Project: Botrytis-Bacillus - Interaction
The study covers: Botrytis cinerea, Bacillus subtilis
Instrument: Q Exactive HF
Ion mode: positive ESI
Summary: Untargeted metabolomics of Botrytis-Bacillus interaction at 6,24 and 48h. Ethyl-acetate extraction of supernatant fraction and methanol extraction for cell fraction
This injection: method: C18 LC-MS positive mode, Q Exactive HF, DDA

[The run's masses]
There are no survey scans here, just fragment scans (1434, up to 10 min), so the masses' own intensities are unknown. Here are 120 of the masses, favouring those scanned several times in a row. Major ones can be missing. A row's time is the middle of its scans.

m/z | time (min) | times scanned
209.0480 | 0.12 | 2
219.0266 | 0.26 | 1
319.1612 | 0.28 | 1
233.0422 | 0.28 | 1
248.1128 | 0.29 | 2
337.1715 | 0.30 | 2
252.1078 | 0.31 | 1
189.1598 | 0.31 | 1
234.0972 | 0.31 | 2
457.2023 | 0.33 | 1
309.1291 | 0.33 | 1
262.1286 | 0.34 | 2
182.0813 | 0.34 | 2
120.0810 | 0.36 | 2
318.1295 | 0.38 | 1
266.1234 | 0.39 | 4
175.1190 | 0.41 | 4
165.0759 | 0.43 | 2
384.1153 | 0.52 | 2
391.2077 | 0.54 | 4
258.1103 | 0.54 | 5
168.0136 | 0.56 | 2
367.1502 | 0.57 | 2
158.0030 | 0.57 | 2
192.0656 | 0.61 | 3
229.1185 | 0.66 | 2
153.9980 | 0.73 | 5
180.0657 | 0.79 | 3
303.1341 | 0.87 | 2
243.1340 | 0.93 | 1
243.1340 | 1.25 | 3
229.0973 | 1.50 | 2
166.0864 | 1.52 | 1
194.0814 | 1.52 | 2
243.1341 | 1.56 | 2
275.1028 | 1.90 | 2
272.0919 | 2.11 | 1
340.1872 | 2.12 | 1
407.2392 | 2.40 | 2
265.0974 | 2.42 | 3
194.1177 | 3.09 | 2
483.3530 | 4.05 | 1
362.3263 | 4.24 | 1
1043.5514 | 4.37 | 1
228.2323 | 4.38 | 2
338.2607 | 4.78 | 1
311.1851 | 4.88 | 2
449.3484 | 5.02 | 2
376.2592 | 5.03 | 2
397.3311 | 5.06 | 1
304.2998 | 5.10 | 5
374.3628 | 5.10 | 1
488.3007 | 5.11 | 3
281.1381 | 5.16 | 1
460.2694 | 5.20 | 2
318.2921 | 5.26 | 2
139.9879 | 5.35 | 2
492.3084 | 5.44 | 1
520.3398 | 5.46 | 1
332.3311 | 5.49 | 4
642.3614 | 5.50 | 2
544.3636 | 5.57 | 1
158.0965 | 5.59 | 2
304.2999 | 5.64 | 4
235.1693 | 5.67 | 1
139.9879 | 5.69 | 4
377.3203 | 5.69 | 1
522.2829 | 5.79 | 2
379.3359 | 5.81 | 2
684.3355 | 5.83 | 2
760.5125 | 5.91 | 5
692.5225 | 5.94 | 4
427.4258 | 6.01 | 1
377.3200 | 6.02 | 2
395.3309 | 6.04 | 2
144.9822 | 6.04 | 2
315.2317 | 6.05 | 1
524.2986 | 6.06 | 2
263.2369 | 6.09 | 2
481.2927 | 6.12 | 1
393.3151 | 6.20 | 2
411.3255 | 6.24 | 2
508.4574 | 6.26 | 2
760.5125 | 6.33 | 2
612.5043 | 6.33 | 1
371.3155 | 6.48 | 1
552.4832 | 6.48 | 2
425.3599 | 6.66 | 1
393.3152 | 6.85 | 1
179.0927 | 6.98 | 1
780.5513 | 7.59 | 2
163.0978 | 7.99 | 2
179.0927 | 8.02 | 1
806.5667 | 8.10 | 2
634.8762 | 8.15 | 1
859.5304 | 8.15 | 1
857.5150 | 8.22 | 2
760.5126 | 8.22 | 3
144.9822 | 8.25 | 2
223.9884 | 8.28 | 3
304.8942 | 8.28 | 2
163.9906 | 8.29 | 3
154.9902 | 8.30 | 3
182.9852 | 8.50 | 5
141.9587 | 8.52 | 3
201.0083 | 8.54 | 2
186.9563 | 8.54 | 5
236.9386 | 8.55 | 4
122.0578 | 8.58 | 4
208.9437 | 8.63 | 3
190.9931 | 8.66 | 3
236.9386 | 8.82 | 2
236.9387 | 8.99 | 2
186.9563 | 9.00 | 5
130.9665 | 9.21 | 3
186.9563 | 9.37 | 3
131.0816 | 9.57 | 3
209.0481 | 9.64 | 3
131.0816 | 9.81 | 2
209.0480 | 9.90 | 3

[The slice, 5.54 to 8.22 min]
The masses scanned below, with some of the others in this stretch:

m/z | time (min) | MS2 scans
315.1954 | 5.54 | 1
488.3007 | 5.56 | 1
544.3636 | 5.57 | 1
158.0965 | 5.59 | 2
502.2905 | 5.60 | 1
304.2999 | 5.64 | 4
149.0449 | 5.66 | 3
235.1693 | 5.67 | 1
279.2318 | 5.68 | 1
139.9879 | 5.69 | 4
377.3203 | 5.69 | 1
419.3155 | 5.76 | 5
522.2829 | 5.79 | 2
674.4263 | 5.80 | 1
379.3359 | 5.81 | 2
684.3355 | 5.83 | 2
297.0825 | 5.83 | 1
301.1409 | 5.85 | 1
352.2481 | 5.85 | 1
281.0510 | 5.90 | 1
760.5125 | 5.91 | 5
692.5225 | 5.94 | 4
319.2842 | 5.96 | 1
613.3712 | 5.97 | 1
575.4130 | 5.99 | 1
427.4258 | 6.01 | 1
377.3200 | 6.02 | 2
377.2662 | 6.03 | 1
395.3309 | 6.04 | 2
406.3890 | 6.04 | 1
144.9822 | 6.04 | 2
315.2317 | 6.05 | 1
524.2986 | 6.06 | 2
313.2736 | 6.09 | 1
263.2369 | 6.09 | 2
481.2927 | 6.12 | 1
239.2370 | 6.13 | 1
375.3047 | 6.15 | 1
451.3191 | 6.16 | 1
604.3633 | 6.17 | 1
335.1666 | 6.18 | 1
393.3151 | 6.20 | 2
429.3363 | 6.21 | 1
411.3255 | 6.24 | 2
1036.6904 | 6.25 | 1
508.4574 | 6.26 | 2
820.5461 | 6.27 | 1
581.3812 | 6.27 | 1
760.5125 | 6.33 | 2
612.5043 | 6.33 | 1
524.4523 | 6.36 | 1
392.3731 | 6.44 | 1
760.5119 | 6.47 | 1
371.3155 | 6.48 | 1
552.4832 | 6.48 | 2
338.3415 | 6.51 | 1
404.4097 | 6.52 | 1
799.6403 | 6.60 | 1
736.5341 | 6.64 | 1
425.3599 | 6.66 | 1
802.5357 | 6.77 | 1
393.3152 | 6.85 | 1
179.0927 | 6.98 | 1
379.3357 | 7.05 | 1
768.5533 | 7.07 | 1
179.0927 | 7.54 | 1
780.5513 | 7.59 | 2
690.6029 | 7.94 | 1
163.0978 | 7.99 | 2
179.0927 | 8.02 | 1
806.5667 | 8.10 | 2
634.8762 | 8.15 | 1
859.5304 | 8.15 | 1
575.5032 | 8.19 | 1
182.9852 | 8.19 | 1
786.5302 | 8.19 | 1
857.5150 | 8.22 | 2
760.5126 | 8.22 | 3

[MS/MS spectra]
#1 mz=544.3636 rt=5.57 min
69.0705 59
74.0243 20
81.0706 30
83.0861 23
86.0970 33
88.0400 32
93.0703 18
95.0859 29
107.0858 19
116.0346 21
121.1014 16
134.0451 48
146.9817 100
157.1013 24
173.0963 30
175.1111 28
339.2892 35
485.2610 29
C32H50NO6+; most likely C32H49NO6 as [M+H]+. No structure assigned. Estimated probability 0.89. Class: Steroids and steroid derivatives.
Peaks:
- 69.0705 C5H9+
- 74.0243 C2H4NO2+
- 81.0706 C6H9+
- 83.0861 C6H11+
- 86.0970 C5H12N+
- 88.0400 C3H6NO2+
- 93.0703 C7H9+
- 95.0859 C7H11+
- 107.0858 C8H11+
- 116.0346 C4H6NO3+
- 121.1014 C9H13+
- 134.0451 C4H8NO4+
- 157.1013 C12H13+
- 173.0963 C12H13O+

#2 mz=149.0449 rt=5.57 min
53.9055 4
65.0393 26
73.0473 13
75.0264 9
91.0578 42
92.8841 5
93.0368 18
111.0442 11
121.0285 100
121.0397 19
Low-mass fragments fit 121.0397 C6H5N2O+, 111.0442 C6H7O2+. No formula scored well. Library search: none.

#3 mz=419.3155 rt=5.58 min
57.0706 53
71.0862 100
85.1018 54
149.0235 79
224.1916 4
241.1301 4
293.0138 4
C26H43O4+; most likely C26H42O4 as [M+H]+. No structure assigned. Estimated probability 0.98.
Peaks:
- 57.0706 C4H9+
- 71.0862 C5H11+
- 85.1018 C6H13+
- 149.0235 C8H5O3+

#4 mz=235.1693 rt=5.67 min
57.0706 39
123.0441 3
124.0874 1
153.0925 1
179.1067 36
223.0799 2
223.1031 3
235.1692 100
Likely 3,5-Ditert-butyl-4-hydroxybenzaldehyde, CC(C)(C)c1cc(C=O)cc(C(C)(C)C)c1O (C15H22O2, [M+H]+). Estimated probability 0.88.
Candidates for C15H22O2 [M+H]+, with the chance of each:
- 3,5-Ditert-butyl-4-hydroxybenzaldehyde, CC(C)(C)c1cc(C=O)cc(C(C)(C)C)c1O (88%)
- 3,5-Di-tert-butylsalicylaldehyde, CC(C)(C)c1cc(C=O)c(O)c(C(C)(C)C)c1 (6%)
- none of these (6%)
Peaks:
- 57.0706 C4H9+
- 123.0441 C7H7O2+
- 179.1067 C11H15O2+ (C4H8 lost)
- 235.1692 C15H23O2+ precursor

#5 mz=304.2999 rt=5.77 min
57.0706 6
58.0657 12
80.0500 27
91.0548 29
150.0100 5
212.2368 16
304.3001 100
Tentatively Benzododecinium, CCCCCCCCCCCC[N+](C)(C)Cc1ccccc1 or a related isomer (C21H38N, [M]+). Estimated probability 0.70.
Peaks:
- 57.0706 C4H9+
- 58.0657 C3H8N+
- 80.0500 C5H6N+
- 91.0548 C7H7+
- 304.3001 C21H38N+ precursor

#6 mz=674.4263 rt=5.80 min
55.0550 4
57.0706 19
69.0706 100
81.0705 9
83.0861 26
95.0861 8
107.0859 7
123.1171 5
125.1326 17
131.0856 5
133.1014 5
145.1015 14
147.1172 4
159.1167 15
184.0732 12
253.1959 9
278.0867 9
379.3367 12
Candidate ion formulas, none certain: C38H60NO9+ 0.63. The first would be C38H59NO9 as [M+H]+. Under C38H60NO9+: assigned product ions: 379.3367 C28H43+, 253.1959 C19H25+, 159.1167 C12H15+, 147.1172 C11H15+, 145.1015 C11H13+, 133.1014 C10H13+, 131.0856 C10H11+, 125.1326 C9H17+, 123.1171 C9H15+, 107.0859 C8H11+, 95.0861 C7H11+, 83.0861 C6H11+, 81.0705 C6H9+, 69.0706 C5H9+, 57.0706 C4H9+, 55.0550 C4H7+. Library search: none.

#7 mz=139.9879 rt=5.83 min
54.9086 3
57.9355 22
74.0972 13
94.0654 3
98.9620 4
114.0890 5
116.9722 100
Likely inorganic or metal-containing ion. Estimated probability 0.80.

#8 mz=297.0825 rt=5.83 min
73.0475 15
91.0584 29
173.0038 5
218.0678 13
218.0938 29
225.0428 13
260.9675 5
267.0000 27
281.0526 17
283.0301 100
Probably not a sample metabolite as such: iron adduct ion, FeC10H25O4S+. Estimated probability 0.68.

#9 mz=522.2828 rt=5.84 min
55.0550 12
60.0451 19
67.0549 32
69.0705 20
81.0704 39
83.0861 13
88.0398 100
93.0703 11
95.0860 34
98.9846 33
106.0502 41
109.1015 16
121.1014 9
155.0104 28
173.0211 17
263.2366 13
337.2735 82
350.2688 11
Tentatively the lipid LPS 18:2 (C24H44NO9P, [M+H]+). Estimated probability 0.66.
Peaks:
- 55.0550 C4H7+
- 60.0451 C2H6NO+
- 67.0549 C5H7+
- 69.0705 C5H9+
- 81.0704 C6H9+
- 83.0861 C6H11+
- 88.0398 C3H6NO2+
- 93.0703 C7H9+
- 95.0860 C7H11+
- 98.9846 H4O4P+
- 106.0502 C3H8NO3+
- 109.1015 C8H13+
- 121.1014 C9H13+
- 155.0104 C3H8O5P+
- 173.0211 C3H10O6P+

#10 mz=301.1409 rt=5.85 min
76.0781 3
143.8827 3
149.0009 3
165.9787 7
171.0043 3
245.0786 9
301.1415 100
C16H22NaO4+; most likely C16H22O4 as [M+Na]+. No structure assigned.

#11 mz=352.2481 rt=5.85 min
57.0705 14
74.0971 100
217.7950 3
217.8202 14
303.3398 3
Ion formula probably C20H34NO4+. Estimated probability 0.86.
Peaks:
- 57.0705 C4H9+
- 74.0971 C4H12N+

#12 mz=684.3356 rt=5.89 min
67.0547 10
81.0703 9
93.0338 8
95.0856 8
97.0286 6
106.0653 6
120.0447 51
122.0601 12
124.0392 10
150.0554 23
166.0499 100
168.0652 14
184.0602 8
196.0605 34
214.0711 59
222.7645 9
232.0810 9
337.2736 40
Low-mass fragments fit 124.0392 C6H6NO2+, 122.0601 C7H8NO+, 106.0653 C7H8N+, 97.0286 C5H5O2+, 95.0856 C7H11+, 93.0338 C6H5O+, 81.0703 C6H9+, 67.0547 C5H7+. No formula scored well. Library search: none.

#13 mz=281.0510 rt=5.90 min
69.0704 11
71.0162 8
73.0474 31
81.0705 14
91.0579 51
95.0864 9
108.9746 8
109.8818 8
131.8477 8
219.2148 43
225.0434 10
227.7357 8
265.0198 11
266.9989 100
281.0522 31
Likely siloxane background ion. Estimated probability 0.95.

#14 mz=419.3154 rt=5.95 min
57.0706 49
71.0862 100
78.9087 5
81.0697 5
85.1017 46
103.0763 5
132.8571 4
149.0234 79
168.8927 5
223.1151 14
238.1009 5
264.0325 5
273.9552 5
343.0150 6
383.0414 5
C26H43O4+; most likely C26H42O4 as [M+H]+. No structure assigned. Estimated probability 0.96. Class: Benzene and substituted derivatives.
Peaks:
- 57.0706 C4H9+
- 71.0862 C5H11+
- 81.0697 C6H9+
- 85.1017 C6H13+
- 103.0763 C5H11O2+
- 149.0234 C8H5O3+

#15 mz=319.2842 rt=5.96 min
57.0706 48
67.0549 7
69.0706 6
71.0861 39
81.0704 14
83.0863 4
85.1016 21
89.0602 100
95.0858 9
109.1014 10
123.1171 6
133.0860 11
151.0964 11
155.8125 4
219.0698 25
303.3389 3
Likely Triethylene Glycol Monododecyl Ether, CCCCCCCCCCCCOCCOCCOCCO or a close isomer (C18H38O4, [M+H]+). Estimated probability 0.75. Class: Organooxygen compounds.
Peaks:
- 57.0706 C4H9+
- 67.0549 C5H7+
- 69.0706 C5H9+
- 71.0861 C5H11+
- 81.0704 C6H9+
- 85.1016 C6H13+
- 95.0858 C7H11+
- 109.1014 C8H13+
- 123.1171 C9H15+
- 151.0964 C6H15O4+

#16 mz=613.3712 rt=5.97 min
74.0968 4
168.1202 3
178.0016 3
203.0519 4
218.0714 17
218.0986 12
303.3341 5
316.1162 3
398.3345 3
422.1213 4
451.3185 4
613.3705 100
Neutral losses: C6H10O5 to 451.3185. Low-mass fragments fit 74.0968 C4H12N+. No formula scored well. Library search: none.

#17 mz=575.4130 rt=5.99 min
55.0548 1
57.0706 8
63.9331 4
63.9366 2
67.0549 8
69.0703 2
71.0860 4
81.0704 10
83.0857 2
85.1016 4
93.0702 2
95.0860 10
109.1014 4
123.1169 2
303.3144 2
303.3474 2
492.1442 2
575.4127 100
Ion formula probably C29H60NaO9+. Estimated probability 0.81. Class: Organooxygen compounds. Another ion of the same compound would help confirm this.
Peaks:
- 55.0548 C4H7+
- 57.0706 C4H9+
- 67.0549 C5H7+
- 69.0703 C5H9+
- 71.0860 C5H11+
- 81.0704 C6H9+
- 83.0857 C6H11+
- 85.1016 C6H13+
- 93.0702 C7H9+
- 95.0860 C7H11+
- 109.1014 C8H13+
- 123.1169 C9H15+
- 575.4127 C29H60NaO9+ precursor

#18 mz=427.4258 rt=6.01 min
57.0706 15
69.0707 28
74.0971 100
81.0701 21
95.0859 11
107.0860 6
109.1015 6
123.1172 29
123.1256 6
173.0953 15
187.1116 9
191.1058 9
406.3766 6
Low-mass fragments fit 123.1172 C9H15+, 109.1015 C8H13+, 107.0860 C8H11+, 95.0859 C7H11+, 81.0701 C6H9+, 74.0971 C4H12N+. Candidate ion formulas, none certain: C26H55N2O2+ 0.48. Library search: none.

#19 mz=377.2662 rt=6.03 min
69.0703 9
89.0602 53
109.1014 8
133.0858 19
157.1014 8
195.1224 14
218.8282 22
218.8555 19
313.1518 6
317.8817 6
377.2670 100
Tentatively the lipid MG 18:2 (C21H38O4, [M+Na]+). Another ion of the same compound would help confirm this. Estimated probability 0.54.
Peaks:
- 69.0703 C5H9+
- 109.1014 C8H13+
- 157.1014 C12H13+
- 377.2670 C21H38NaO4+ precursor

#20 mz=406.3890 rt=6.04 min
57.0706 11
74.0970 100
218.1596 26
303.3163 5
Ion formula probably C23H52NO4+. This scan alone may not settle the call. Estimated probability 0.73.
Peaks:
- 57.0706 C4H9+
- 74.0970 C4H12N+

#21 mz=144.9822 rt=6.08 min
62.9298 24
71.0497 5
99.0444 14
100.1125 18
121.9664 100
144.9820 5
Likely inorganic or metal-containing ion. Estimated probability 0.80.

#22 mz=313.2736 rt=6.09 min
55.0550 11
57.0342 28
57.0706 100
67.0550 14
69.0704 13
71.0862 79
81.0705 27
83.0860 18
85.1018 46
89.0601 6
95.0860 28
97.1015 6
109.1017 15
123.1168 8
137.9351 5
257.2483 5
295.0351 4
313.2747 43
Likely the lipid MG 16:0 (C19H38O4, [M+H-H2O]+). Estimated probability 0.84.
Peaks:
- 55.0550 C4H7+
- 57.0342 C3H5O+
- 57.0706 C4H9+
- 67.0550 C5H7+
- 69.0704 C5H9+
- 71.0862 C5H11+
- 81.0705 C6H9+
- 83.0860 C6H11+
- 85.1018 C6H13+
- 95.0860 C7H11+
- 97.1015 C7H13+
- 109.1017 C8H13+
- 123.1168 C9H15+
- 257.2483 C16H33O2+ (C3H4O lost)
- 313.2747 C19H37O3+ precursor

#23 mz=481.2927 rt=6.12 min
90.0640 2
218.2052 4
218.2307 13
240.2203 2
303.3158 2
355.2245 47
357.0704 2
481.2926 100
C28H42NaO5+; most likely C28H42O5 as [M+Na]+. No structure assigned. This scan alone may not settle the call. Estimated probability 0.78.
Candidates for C28H42O5 [M+Na]+, with the chance of each:
- Chaxine B, CC(C)C(C)C=CC(C)C1CCC2C(=CC(=O)OC3(C)CCC(O)CC3=O)C(=O)CCC21C (16%)
- none of these (84%)
Peaks:
- 355.2245 C21H32NaO3+
- 481.2926 C28H42NaO5+ precursor

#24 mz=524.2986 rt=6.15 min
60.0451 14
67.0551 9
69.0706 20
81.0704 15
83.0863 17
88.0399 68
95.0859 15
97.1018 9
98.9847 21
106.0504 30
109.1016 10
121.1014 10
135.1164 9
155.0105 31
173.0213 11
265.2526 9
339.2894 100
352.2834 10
Ion formula C24H47NO9P+; adduct and structure open. Estimated probability 1.00. Class: Glycerophospholipids.
Peaks:
- 60.0451 C2H6NO+
- 67.0551 C5H7+
- 69.0706 C5H9+
- 81.0704 C6H9+
- 83.0863 C6H11+
- 88.0399 C3H6NO2+
- 95.0859 C7H11+
- 97.1018 C7H13+
- 98.9847 H4O4P+
- 106.0504 C3H8NO3+
- 109.1016 C8H13+
- 121.1014 C9H13+
- 135.1164 C10H15+
- 155.0105 C3H8O5P+
- 173.0213 C3H10O6P+
- 265.2526 C18H33O+

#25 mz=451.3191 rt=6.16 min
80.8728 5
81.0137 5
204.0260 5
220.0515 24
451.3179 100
Ion formula C28H44NaO3+; adduct and structure open. Another ion of the same compound would help confirm this.

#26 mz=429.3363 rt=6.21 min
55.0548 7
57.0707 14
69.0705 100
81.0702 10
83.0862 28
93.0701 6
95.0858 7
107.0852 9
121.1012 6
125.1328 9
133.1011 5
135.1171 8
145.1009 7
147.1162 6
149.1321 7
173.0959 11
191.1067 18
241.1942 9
[M+H]+ of C28H44O3; best candidate, uncertain: Ergosterol peroxide, CC(C)C(C)C=CC(C)C1CCC2C1(C)CCC1C23C=CC2(CC(O)CCC12C)OO3. Estimated probability 0.68. Class: Steroids and steroid derivatives.
Candidates for C28H44O3 [M+H]+, with the chance of each:
- Ergosterol peroxide, CC(C)C(C)C=CC(C)C1CCC2C1(C)CCC1C23C=CC2(CC(O)CCC12C)OO3 (68%)
- 3beta,5alpha-dihydroxyergosta-7,22-dien-6-one, CC(C)C(C)C=CC(C)C1CCC2C3=CC(=O)C4(O)CC(O)CCC4(C)C3CCC21C (8%)
- CC(C)C(C)C=CC(C)C1CCC2C3C4=CC5(CC(O)CCC5(C)C3CCC12C)OO4 (6%)
- CC1=C(C2C=C3C(CCC4(C)C3CCC4C(C)C=CC(C)C(C)C)OO2)CC(O)CC1 (4%)
- none of these (14%)
Peaks:
- 55.0548 C4H7+
- 57.0707 C4H9+
- 69.0705 C5H9+
- 81.0702 C6H9+
- 83.0862 C6H11+
- 93.0701 C7H9+
- 95.0858 C7H11+
- 107.0852 C8H11+
- 121.1012 C9H13+
- 125.1328 C9H17+
- 133.1011 C10H13+
- 135.1171 C10H15+
- 145.1009 C11H13+
- 149.1321 C11H17+
- 173.0959 C12H13O+
- 191.1067 C12H15O2+

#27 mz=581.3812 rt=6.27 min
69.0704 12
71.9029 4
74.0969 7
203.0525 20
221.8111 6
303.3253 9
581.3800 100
Low-mass fragments fit 74.0969 C4H12N+, 69.0704 C5H9+. No formula scored well. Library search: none.

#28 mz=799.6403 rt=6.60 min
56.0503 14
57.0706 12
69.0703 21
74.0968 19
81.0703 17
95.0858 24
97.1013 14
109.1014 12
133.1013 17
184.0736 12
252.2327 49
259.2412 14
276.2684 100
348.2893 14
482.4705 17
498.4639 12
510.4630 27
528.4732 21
Low-mass fragments fit 133.1013 C10H13+, 109.1014 C8H13+, 97.1013 C7H13+, 95.0858 C7H11+, 81.0703 C6H9+, 74.0968 C4H12N+, 69.0703 C5H9+. No formula scored well. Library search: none.

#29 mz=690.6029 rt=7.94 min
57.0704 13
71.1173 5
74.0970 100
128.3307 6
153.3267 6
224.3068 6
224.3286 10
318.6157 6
Ion formula C43H80NO5+; adduct and structure open. This scan alone may not settle the call. Estimated probability 0.92.
Peaks:
- 57.0704 C4H9+
- 74.0970 C4H12N+

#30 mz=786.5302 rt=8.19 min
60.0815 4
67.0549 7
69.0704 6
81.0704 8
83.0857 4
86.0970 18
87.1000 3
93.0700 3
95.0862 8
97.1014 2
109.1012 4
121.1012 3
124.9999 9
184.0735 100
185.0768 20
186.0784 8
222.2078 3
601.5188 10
C42H77NO10P+; most likely C42H76NO10P as [M+H]+. No structure assigned. Estimated probability 0.85. Class: Glycerophospholipids. This scan alone may not settle the call.
Peaks:
- 60.0815 C3H10N+
- 67.0549 C5H7+
- 69.0704 C5H9+
- 81.0704 C6H9+
- 86.0970 C5H12N+
- 95.0862 C7H11+
- 124.9999 C2H6O4P+
- 184.0735 C5H15NO4P+

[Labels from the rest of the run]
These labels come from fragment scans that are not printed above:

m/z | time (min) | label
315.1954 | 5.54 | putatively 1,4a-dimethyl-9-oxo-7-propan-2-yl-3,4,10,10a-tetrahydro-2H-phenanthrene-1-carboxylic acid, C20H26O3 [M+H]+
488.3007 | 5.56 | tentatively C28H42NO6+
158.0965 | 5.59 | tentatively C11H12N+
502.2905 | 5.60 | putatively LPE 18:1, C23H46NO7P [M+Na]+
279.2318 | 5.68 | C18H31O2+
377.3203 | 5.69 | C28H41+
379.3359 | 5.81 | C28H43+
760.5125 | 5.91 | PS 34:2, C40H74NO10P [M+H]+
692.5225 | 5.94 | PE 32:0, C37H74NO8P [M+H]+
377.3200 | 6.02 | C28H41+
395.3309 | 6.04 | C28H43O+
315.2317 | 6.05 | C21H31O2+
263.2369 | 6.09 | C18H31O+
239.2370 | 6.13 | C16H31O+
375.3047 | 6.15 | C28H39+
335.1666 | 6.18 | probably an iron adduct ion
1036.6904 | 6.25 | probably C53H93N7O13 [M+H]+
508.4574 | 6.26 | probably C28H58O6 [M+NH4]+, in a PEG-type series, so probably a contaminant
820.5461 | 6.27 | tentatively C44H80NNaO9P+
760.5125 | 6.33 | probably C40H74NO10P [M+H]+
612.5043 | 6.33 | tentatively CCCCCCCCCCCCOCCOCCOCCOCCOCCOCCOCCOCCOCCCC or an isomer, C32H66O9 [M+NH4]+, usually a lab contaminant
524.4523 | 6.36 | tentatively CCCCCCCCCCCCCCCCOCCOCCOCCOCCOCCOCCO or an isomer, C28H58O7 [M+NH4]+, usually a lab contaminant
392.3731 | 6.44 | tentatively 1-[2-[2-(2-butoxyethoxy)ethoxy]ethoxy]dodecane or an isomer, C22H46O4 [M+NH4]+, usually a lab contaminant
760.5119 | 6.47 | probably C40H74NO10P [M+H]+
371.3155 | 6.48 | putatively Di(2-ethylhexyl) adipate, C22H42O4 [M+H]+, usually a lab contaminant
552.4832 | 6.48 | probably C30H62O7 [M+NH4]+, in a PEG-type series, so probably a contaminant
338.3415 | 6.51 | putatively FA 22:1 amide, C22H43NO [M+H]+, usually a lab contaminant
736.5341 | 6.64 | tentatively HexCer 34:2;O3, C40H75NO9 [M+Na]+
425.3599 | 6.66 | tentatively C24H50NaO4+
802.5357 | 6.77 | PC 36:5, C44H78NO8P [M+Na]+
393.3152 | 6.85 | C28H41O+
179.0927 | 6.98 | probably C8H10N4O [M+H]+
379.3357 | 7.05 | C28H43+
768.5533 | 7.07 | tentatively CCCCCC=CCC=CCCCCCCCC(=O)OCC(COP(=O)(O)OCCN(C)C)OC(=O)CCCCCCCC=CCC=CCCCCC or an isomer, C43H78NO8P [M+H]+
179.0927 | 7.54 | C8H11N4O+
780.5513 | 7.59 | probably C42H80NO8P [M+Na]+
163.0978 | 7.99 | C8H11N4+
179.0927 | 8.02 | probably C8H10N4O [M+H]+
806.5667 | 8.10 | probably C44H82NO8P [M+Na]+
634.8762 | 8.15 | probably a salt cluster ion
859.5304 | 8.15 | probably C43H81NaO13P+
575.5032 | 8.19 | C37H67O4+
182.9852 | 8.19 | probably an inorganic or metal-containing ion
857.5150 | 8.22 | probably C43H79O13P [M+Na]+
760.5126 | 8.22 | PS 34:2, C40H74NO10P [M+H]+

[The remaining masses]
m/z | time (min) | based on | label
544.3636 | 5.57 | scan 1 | probably C32H49NO6 [M+H]+
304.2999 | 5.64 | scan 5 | tentatively Benzododecinium or an isomer, C21H38N [M]+, usually a lab contaminant
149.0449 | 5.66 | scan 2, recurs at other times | no label (perhaps background, or a peak's tail)
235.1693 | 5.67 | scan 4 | likely 3,5-Ditert-butyl-4-hydroxybenzaldehyde, C15H22O2 [M+H]+, usually a lab contaminant
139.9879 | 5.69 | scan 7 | probably an inorganic or metal-containing ion
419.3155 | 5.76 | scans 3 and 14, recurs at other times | probably C26H42O4 [M+H]+ (perhaps background, or a peak's tail)
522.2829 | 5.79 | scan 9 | tentatively LPS 18:2, C24H44NO9P [M+H]+
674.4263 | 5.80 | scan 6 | no label
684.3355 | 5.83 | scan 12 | no label
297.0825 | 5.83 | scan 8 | probably an iron adduct ion
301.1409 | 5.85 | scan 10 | probably C16H22O4 [M+Na]+
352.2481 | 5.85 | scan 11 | tentatively C20H34NO4+
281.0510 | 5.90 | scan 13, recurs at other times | probably a siloxane background ion (perhaps background, or a peak's tail)
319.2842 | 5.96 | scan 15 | likely Triethylene Glycol Monododecyl Ether or an isomer, C18H38O4 [M+H]+, usually a lab contaminant
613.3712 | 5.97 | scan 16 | no label
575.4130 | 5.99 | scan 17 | tentatively C29H60NaO9+
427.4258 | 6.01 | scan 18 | no label
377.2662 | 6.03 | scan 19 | tentatively MG 18:2, C21H38O4 [M+Na]+
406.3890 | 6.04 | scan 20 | tentatively C23H52NO4+
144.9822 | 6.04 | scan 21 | probably an inorganic or metal-containing ion
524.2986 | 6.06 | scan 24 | C24H47NO9P+
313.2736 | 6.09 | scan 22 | likely MG 16:0, C19H38O4 [M+H-H2O]+
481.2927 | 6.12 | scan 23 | probably C28H42O5 [M+Na]+
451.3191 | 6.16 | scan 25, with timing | probably [M+Na]+ of the molecule that gives 429.3363 (tentatively Ergosterol peroxide)
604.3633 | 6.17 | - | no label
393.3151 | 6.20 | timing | probably [M+H-2H2O]+ of the molecule that gives 429.3363 (tentatively Ergosterol peroxide)
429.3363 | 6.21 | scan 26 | tentatively Ergosterol peroxide, C28H44O3 [M+H]+
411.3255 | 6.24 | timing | probably [M+H-H2O]+ of the molecule that gives 429.3363 (tentatively Ergosterol peroxide)
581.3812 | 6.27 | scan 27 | no label
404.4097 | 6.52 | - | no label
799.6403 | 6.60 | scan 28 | no label
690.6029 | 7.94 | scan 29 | probably C43H80NO5+
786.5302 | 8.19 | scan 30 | probably C42H76NO10P [M+H]+

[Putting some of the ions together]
- At 6.21 min, 4 masses probably come from one molecule, tentatively Ergosterol peroxide (C28H44O3): 429.3363 [M+H]+, 451.3191 [M+Na]+, 411.3255 [M+H-H2O]+ and 393.3151 [M+H-2H2O]+.